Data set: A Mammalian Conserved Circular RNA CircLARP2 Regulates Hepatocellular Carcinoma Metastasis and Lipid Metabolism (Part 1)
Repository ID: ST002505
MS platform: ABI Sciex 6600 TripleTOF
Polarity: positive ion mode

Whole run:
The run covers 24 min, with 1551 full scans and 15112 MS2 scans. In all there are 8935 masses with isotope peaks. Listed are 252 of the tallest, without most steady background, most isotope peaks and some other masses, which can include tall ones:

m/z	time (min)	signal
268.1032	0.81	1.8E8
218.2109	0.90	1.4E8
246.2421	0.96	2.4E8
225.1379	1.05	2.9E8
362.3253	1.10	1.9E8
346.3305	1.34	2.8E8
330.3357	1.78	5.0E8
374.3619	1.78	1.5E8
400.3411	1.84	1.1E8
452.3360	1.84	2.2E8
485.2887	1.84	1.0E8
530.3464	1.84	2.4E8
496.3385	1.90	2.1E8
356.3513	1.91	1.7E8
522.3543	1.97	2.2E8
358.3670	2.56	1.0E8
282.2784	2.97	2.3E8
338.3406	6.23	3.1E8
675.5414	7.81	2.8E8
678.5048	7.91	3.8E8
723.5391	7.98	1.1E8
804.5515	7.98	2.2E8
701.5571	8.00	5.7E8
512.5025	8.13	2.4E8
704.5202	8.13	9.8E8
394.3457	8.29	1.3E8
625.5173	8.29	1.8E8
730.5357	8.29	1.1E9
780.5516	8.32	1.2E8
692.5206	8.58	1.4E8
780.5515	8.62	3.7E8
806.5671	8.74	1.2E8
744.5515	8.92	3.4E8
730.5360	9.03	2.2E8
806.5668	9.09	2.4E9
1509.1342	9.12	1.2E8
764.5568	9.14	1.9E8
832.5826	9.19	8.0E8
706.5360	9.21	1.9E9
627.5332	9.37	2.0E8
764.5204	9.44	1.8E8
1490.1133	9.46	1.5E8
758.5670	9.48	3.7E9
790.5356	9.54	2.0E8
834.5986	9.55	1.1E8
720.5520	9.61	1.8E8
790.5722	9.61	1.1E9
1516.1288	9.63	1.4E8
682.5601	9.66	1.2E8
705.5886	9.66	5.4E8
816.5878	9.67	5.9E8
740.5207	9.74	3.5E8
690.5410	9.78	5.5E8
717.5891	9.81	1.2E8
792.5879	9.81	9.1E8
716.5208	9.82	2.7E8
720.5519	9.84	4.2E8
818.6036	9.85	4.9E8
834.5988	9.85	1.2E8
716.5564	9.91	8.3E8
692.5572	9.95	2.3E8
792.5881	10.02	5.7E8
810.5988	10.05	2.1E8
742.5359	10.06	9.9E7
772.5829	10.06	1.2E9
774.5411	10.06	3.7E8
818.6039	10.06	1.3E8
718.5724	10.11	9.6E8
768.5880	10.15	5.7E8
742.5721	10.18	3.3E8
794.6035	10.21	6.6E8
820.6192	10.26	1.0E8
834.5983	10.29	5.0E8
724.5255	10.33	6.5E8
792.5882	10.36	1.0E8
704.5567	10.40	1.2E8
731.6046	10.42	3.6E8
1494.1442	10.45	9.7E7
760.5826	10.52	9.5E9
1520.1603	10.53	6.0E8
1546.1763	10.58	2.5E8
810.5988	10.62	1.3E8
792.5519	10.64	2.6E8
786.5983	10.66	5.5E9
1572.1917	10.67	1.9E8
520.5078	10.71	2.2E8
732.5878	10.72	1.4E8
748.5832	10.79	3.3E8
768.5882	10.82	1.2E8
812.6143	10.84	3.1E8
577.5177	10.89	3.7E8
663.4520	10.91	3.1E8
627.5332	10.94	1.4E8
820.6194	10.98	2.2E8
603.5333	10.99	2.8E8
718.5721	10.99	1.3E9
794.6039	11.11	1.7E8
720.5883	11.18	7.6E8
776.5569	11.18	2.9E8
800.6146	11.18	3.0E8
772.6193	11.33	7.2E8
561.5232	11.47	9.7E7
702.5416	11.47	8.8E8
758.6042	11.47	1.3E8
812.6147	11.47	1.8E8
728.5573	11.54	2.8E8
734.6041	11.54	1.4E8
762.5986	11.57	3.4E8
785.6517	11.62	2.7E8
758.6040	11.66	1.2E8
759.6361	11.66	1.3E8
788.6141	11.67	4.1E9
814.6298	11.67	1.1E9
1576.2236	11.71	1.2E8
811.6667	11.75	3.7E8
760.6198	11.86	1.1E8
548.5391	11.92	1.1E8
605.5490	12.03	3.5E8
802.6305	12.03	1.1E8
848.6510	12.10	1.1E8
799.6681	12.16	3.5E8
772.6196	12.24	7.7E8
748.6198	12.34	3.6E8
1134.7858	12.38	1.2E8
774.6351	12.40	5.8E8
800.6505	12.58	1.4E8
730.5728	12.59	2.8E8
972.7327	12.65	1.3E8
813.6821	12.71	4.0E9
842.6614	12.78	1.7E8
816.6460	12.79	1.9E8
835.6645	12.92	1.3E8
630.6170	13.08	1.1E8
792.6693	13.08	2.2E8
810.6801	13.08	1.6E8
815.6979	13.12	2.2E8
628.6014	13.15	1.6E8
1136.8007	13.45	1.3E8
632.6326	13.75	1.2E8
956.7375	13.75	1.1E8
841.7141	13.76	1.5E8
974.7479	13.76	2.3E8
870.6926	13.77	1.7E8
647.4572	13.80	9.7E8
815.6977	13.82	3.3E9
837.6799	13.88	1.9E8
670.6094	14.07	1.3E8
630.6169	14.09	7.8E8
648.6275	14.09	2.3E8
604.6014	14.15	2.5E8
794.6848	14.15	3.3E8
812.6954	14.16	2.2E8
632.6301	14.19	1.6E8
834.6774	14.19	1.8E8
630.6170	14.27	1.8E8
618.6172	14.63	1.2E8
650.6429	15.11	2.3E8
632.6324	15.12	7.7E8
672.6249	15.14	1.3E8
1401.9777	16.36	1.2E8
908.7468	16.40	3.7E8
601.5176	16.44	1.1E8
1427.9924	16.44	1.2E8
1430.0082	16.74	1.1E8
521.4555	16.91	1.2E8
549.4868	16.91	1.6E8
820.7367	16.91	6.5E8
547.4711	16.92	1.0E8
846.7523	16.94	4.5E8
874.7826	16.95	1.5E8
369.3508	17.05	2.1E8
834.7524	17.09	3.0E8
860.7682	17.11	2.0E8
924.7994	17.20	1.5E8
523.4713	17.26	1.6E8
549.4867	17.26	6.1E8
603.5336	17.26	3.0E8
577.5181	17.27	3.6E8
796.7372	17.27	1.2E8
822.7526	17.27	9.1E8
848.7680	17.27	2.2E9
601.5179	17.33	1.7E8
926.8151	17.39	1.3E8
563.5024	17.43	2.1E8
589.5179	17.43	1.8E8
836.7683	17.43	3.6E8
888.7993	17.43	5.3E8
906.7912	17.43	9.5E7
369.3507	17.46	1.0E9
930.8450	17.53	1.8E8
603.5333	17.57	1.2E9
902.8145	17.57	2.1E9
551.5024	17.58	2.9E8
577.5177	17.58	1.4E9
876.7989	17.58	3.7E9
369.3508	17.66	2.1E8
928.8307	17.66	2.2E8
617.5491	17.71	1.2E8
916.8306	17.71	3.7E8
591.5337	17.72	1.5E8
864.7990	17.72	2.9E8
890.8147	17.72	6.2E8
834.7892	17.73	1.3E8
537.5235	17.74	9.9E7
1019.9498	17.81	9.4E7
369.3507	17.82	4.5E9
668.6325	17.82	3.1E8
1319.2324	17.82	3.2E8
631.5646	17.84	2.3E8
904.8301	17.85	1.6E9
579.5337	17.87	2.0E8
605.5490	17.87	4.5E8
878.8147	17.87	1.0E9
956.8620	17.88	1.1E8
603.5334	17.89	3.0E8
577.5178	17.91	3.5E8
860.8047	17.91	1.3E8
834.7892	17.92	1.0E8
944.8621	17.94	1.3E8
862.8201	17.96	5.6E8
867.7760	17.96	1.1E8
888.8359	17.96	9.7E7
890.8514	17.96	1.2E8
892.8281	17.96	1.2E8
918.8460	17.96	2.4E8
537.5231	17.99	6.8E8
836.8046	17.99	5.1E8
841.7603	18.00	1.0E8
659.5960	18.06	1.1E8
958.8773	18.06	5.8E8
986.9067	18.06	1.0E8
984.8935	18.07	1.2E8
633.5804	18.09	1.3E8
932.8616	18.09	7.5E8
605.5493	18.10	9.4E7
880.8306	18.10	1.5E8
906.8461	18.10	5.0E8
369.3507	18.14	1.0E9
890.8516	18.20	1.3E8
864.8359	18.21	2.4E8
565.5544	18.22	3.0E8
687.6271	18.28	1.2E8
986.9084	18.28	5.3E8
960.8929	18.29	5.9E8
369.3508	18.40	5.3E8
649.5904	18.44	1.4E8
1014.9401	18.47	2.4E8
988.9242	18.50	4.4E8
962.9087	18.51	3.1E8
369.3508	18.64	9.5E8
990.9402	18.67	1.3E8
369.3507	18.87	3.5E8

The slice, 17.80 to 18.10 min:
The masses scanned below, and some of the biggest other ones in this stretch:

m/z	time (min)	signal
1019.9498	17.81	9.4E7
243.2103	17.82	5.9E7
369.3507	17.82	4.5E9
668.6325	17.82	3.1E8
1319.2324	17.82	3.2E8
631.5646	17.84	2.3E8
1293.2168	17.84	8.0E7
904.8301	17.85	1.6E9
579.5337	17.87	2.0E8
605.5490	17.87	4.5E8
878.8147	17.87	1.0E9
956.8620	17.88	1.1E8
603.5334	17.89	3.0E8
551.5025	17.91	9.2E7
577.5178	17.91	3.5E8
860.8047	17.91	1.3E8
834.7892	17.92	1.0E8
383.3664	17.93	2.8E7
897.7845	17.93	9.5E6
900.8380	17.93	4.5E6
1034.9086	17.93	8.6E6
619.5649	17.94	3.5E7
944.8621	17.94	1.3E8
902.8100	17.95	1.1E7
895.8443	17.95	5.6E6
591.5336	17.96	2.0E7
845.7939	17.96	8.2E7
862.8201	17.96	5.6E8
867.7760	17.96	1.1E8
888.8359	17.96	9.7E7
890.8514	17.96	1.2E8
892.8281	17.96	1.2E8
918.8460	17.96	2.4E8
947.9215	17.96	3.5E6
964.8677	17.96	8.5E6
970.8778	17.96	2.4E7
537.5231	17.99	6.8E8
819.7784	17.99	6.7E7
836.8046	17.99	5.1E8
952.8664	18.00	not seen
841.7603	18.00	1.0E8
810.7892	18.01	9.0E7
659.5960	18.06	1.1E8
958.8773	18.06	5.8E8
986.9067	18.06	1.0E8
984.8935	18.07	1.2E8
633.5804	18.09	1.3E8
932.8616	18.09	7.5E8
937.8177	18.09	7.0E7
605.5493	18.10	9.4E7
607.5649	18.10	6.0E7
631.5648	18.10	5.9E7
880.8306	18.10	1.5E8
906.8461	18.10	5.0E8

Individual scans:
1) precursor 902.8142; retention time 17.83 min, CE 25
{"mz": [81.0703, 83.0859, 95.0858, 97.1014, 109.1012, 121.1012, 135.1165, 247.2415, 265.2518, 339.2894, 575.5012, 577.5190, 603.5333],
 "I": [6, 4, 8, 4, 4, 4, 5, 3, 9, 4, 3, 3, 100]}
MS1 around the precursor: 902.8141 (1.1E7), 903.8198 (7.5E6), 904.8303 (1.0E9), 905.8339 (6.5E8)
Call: [M+NH4]+ of TG 54:3, C57H104O6 (rule-based lipid annotation).

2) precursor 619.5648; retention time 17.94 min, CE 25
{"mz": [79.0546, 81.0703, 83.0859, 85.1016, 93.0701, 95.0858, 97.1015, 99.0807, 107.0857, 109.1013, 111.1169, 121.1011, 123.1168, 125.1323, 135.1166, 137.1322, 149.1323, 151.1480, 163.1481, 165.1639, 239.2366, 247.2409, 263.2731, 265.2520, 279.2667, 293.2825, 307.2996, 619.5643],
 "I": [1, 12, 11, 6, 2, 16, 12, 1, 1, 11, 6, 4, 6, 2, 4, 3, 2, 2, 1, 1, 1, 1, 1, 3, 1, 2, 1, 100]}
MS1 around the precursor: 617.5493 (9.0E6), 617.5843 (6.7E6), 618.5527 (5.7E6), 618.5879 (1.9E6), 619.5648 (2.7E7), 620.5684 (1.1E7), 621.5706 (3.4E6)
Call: Fragments: 123.1168 C9H15+, 109.1013 C8H13+, 97.1015 C7H13+, 95.0858 C7H11+, 83.0859 C6H11+, 81.0703 C6H9+. Composition C40H75O4+; not identified further. Likely class: Glycerolipids.

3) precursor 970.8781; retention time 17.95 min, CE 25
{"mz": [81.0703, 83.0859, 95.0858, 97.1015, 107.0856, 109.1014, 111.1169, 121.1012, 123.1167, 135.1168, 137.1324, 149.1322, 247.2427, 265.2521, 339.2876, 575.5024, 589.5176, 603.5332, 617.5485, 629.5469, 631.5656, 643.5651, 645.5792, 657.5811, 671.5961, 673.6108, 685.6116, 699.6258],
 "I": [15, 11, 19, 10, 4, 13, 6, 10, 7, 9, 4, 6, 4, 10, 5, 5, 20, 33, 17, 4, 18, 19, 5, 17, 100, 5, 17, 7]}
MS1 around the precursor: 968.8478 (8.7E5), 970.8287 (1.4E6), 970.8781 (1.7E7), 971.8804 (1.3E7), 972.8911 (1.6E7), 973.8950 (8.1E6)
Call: Level 3: TG 59:4 | C62H112O6 | [M+NH4]+.

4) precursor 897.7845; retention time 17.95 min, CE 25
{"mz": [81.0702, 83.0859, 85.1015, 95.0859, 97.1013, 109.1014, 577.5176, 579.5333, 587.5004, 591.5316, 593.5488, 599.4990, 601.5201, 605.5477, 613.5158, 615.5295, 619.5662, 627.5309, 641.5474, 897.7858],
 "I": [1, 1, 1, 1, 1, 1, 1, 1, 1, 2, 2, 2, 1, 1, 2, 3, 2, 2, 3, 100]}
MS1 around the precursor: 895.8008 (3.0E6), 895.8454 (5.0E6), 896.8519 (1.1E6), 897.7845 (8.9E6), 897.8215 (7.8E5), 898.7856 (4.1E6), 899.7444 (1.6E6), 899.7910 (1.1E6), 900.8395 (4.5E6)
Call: Ion C56H106NaO6+, likely [M+Na]+ of C56H106O6; structure open. Likely class: Glycerolipids.

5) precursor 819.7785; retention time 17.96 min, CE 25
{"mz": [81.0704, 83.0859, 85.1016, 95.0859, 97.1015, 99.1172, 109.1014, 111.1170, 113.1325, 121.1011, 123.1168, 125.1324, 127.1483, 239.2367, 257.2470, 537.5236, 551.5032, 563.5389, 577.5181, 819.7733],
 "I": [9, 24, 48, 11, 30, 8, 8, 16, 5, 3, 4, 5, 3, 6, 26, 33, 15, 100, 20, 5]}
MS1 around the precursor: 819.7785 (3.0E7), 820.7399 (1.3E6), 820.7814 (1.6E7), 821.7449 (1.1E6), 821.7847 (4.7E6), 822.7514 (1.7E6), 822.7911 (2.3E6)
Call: Ion C53H103O5+, likely [M+H]+ of C53H102O5; structure open. Likely class: Glycerolipids.

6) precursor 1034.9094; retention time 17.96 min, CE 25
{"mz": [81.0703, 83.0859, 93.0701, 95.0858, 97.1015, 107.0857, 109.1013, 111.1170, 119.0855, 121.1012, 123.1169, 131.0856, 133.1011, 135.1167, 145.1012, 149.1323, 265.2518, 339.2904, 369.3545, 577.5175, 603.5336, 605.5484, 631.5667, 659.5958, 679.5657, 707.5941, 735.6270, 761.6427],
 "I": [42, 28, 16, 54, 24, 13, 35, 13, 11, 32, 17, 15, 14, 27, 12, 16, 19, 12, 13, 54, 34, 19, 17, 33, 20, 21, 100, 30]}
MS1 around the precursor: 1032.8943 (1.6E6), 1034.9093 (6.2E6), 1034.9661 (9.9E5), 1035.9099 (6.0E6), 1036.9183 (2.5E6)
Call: Tentative composition C67H120NO6+.

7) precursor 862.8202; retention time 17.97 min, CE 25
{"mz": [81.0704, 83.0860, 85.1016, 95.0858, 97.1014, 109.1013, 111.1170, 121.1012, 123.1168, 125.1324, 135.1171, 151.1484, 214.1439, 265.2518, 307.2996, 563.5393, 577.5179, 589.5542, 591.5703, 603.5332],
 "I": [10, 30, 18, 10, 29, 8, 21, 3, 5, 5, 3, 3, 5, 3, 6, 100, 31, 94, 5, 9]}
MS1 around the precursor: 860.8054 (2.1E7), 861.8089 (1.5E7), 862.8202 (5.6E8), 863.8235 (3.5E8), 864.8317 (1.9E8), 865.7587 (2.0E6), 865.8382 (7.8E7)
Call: Ion C55H108NO5+, likely [M+NH4]+ of C55H104O5; structure open. Likely class: Glycerolipids.

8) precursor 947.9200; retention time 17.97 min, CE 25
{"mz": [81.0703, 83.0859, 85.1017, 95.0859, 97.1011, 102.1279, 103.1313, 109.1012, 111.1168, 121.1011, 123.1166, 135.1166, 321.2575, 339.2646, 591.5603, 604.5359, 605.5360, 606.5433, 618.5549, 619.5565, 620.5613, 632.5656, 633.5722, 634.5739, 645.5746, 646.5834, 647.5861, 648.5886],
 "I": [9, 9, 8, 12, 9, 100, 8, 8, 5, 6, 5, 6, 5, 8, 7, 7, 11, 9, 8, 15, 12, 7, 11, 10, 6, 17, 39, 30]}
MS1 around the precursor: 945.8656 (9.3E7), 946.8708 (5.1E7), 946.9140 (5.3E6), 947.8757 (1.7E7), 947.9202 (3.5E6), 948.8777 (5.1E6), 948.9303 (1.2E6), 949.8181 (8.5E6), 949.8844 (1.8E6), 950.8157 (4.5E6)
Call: By mass alone: 102.1279 C6H16N+, 97.1011 C7H13+, 95.0859 C7H11+, 83.0859 C6H11+, 81.0703 C6H9+. No confident formula. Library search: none. The spectrum may be mixed.

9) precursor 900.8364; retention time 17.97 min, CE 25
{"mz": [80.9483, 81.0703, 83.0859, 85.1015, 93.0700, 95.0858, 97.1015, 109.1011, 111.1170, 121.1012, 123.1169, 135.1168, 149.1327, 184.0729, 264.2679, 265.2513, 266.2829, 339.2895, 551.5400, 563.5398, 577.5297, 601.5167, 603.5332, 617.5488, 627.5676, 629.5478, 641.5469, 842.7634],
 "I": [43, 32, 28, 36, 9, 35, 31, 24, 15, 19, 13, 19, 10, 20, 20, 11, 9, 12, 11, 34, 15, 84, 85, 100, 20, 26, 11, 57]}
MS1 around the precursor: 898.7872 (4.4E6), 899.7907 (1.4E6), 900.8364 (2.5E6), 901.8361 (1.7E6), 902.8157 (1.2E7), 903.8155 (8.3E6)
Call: Composition C58H110NO5+; not identified further. Another ion of the same compound would help confirm this.

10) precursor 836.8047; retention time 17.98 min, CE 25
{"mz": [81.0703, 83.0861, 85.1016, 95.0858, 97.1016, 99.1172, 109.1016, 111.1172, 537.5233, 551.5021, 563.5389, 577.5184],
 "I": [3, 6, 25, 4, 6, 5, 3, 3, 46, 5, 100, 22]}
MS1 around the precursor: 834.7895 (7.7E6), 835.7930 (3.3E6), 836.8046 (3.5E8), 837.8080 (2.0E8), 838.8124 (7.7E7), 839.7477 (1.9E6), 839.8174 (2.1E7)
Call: Elutes with scan 5, and together they fit one molecule, C53H102O5, as [M+H]+ there and [M+NH4]+ here. The ion is then C53H106NO5+.

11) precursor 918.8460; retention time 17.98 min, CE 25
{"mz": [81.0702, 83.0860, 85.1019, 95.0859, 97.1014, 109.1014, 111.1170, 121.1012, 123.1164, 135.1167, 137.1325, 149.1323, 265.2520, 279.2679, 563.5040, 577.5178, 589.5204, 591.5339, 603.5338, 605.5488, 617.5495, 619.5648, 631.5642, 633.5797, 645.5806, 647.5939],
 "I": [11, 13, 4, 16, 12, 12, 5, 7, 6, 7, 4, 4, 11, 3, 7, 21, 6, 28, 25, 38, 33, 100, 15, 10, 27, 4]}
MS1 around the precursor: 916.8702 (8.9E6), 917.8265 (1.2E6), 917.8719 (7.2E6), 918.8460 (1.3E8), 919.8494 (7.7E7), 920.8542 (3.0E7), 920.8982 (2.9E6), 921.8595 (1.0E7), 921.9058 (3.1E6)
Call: triacylglycerol; TG 55:2; C58H108O6; [M+NH4]+.

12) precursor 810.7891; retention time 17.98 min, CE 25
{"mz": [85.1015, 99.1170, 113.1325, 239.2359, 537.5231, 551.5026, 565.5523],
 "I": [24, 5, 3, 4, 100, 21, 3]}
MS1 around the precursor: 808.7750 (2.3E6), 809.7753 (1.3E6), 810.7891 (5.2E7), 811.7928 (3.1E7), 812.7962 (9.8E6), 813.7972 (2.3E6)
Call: Assigned product ions: 537.5231 C35H69O3+, 113.1325 C8H17+, 99.1170 C7H15+, 85.1015 C6H13+. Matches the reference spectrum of TG O-48:0: C51H100O5, ion [M+NH4]+. Belongs to ether triacylglycerol.

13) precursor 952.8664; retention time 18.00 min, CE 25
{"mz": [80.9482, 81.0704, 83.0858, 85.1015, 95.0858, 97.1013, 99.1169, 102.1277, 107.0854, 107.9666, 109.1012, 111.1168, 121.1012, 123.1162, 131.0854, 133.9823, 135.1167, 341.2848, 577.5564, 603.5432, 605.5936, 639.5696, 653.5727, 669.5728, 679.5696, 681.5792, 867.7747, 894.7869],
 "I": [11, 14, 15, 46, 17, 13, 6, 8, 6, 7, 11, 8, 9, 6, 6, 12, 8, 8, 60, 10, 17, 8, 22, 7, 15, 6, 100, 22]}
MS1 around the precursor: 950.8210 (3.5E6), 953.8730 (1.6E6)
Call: Composition C62H114NO5+; not identified further. Another ion of the same compound would help confirm this.

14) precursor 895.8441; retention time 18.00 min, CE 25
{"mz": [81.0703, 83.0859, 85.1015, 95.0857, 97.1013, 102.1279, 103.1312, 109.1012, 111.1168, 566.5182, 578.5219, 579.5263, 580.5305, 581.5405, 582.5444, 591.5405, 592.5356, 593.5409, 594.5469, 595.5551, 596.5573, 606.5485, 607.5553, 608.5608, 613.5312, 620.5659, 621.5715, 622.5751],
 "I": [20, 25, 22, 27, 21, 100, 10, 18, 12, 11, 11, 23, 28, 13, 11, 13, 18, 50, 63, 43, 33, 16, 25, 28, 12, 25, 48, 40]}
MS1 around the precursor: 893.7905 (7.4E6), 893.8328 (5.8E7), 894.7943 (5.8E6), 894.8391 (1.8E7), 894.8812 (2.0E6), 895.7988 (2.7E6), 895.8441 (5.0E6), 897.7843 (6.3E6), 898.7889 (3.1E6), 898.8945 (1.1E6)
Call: Composition C55H111N2O6+; not identified further. Another ion of the same compound would help confirm this.

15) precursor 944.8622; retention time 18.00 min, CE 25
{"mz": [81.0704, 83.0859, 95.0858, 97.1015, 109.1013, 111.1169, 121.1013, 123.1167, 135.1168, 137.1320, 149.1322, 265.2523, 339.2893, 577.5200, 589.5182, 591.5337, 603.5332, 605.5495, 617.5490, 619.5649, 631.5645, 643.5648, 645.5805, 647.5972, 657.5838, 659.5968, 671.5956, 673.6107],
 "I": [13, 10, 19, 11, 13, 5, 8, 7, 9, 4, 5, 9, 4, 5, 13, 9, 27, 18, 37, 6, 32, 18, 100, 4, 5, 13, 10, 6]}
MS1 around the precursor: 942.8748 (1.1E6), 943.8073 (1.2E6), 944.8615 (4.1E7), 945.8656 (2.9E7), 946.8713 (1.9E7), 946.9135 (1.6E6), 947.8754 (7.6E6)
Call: Assigned product ions: 645.5805 C42H77O4+, 631.5645 C41H75O4+, 617.5490 C40H73O4+. Lipid: TG 57:3 (C60H110O6, [M+NH4]+).

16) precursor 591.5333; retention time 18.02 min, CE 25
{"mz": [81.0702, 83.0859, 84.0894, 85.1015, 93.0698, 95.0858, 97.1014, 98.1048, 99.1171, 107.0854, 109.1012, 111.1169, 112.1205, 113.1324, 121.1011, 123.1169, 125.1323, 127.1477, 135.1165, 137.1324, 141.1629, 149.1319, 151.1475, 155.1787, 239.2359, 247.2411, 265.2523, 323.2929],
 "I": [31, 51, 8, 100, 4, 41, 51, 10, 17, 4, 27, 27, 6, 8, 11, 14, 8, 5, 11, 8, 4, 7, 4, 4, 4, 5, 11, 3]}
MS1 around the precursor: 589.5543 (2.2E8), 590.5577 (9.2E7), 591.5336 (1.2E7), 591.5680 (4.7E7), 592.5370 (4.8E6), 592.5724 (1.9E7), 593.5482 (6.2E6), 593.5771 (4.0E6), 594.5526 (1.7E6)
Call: Comes out with scan 11, whose fragments include this mass, so it may be a piece formed before the scan. Going by this scan only: Ion C38H71O4+, likely [M+H-H2O]+ of C38H72O5; structure open. Likely class: Glycerolipids.

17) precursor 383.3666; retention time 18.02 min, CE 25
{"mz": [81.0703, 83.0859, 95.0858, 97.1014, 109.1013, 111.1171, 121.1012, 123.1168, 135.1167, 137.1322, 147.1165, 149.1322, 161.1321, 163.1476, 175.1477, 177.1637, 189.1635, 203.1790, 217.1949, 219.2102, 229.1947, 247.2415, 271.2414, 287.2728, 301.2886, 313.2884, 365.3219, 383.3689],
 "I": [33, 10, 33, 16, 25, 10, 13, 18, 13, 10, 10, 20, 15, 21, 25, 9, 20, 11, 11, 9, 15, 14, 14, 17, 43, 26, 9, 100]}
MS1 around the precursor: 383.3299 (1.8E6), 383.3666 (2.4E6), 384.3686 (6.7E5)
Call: Fragments: 313.2884 C23H37+, 301.2886 C22H37+, 95.0858 C7H11+, 81.0703 C6H9+. Composition C28H47+; not identified further. Likely class: Steroids and steroid derivatives.

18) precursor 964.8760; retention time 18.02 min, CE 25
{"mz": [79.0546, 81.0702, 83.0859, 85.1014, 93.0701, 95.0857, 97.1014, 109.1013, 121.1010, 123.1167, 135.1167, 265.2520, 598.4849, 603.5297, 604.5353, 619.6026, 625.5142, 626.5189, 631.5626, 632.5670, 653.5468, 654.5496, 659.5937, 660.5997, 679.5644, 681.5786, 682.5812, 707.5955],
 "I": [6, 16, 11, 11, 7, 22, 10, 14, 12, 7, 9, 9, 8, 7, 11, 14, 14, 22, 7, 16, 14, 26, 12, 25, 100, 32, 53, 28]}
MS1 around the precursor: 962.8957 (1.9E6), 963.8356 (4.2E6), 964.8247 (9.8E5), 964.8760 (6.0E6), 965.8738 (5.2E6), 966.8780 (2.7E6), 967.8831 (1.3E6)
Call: By mass alone: 121.1010 C9H13+, 109.1013 C8H13+, 95.0857 C7H11+, 83.0859 C6H11+, 81.0702 C6H9+. No confident formula. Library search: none.

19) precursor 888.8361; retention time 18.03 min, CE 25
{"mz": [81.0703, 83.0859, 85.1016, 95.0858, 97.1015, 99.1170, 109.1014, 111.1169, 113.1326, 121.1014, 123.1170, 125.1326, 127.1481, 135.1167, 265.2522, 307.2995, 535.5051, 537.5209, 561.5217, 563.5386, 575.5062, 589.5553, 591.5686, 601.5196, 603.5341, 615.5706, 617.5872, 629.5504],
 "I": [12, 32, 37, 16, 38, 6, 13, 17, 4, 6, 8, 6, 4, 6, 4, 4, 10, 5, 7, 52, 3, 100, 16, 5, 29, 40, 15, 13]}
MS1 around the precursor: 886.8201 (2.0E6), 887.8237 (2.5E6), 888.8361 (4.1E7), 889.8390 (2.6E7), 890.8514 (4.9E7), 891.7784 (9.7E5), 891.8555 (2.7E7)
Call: Fragments: 589.5553 C39H73O3+, 563.5386 C37H71O3+. Ion C57H110NO5+, likely [M+NH4]+ of C57H106O5; structure open. Likely class: Glycerolipids.

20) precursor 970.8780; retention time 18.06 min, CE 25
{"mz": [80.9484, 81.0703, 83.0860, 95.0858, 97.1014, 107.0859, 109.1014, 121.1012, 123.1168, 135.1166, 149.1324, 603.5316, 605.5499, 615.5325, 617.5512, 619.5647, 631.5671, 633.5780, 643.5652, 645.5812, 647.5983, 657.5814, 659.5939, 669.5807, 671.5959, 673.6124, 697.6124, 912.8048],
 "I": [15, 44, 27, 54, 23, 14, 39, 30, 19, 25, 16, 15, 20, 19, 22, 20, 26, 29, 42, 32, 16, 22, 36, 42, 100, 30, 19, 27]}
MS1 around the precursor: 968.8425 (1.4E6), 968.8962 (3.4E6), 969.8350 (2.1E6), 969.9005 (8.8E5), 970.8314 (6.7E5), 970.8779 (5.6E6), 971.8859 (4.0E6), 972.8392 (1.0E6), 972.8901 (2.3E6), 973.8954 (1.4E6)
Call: Fragment formulas: 671.5959 C44H79O4+, 95.0858 C7H11+, 81.0703 C6H9+. Composition C62H116NO6+; not identified further. Likely class: Glycerolipids.

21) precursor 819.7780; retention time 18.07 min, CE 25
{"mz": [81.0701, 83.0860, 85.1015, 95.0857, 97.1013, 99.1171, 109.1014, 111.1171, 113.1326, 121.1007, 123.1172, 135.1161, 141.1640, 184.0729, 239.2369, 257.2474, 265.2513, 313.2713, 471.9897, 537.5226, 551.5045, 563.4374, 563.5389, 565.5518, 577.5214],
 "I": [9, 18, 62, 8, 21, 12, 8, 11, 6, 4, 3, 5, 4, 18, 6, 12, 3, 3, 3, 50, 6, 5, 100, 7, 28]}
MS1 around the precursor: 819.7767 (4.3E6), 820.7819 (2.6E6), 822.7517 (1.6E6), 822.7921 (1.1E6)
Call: Assigned ions: 577.5214 C37H69O4+, 563.5389 C37H71O3+, 85.1015 C6H13+. Ion C53H103O5+, likely [M+H]+ of C53H102O5; structure open. Likely class: Glycerolipids.

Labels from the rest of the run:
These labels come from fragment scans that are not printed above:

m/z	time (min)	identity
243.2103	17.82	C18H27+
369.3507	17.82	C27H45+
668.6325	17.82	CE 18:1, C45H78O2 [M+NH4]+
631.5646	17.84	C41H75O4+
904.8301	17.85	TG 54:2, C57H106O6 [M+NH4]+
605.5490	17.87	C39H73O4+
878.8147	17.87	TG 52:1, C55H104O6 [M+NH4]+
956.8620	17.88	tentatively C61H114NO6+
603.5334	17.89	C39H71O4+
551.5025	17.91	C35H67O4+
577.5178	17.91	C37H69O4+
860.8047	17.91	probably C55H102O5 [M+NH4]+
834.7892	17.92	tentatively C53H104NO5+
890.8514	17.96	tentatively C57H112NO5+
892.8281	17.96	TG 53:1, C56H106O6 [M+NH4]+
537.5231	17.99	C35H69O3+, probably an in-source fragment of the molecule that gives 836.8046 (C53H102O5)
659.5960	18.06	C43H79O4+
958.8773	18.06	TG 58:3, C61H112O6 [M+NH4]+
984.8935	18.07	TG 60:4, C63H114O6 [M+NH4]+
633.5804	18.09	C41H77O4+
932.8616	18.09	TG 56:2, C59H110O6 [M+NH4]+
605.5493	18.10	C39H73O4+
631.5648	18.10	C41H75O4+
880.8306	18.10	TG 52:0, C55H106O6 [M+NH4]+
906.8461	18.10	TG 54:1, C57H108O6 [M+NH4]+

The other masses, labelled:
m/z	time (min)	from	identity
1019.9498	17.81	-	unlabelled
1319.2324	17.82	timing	probably [2M+NH4]+ of the molecule that gives 668.6325 (CE 18:1)
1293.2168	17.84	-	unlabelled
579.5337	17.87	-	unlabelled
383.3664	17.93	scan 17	C28H47+
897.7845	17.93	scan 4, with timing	probably [M+Na]+ of the molecule that gives 892.8281 (TG 53:1)
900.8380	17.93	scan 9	probably C58H110NO5+
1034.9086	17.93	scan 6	tentatively C67H120NO6+
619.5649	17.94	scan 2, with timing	C40H75O4+, probably an in-source fragment of the molecule that gives 918.8460 (TG 55:2)
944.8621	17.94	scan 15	TG 57:3, C60H110O6 [M+NH4]+
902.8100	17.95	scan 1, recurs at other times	TG 54:3, C57H104O6 [M+NH4]+ (perhaps background, or a peak's tail)
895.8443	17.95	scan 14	probably C55H111N2O6+
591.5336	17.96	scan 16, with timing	C38H71O4+, probably an in-source fragment of the molecule that gives 918.8460 (TG 55:2)
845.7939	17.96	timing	probably [M+H]+ of the molecule that gives 862.8201 (C55H104O5)
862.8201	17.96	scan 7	probably C55H104O5 [M+NH4]+
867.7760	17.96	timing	probably [M+Na]+ of the molecule that gives 862.8201 (C55H104O5)
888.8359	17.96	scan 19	probably C57H106O5 [M+NH4]+
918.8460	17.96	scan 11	TG 55:2, C58H108O6 [M+NH4]+
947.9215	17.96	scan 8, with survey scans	probably an isotope peak of 946.9166
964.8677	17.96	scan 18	unlabelled
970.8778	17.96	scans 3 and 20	TG 59:4, C62H112O6 [M+NH4]+
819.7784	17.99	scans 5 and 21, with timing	probably [M+H]+ of the molecule that gives 836.8046 (C53H102O5)
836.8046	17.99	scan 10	probably C53H102O5 [M+NH4]+
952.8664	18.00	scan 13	probably C62H114NO5+ (not in the survey scan, so doubtful)
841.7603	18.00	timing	probably [M+Na]+ of the molecule that gives 836.8046 (C53H102O5)
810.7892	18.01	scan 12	putatively TG O-48:0, C51H100O5 [M+NH4]+
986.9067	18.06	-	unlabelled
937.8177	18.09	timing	probably [M+Na]+ of the molecule that gives 932.8616 (TG 56:2)
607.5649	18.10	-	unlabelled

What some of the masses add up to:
- At 17.82 min, 2 masses probably come from one molecule, CE 18:1 (C45H78O2): 668.6325 [M+NH4]+ and 1319.2324 [2M+NH4]+.
- At 17.96 min, 3 masses probably come from one molecule, TG 55:2 (C58H108O6): 918.8460 [M+NH4]+, 591.5336 fragment and 619.5649 fragment.
- At 17.96 min, 2 masses probably come from one molecule, TG 53:1 (C56H106O6): 892.8281 [M+NH4]+ and 897.7845 [M+Na]+.
- At 17.96 min, 3 masses probably come from one molecule, C55H104O5: 862.8201 [M+NH4]+, 845.7939 [M+H]+ and 867.7760 [M+Na]+.
- At 17.99 min, 4 masses probably come from one molecule, C53H102O5: 836.8046 [M+NH4]+, 819.7784 [M+H]+, 841.7603 [M+Na]+ and 537.5231 fragment.
- At 18.09 min, 2 masses probably come from one molecule, TG 56:2 (C59H110O6): 932.8616 [M+NH4]+ and 937.8177 [M+Na]+.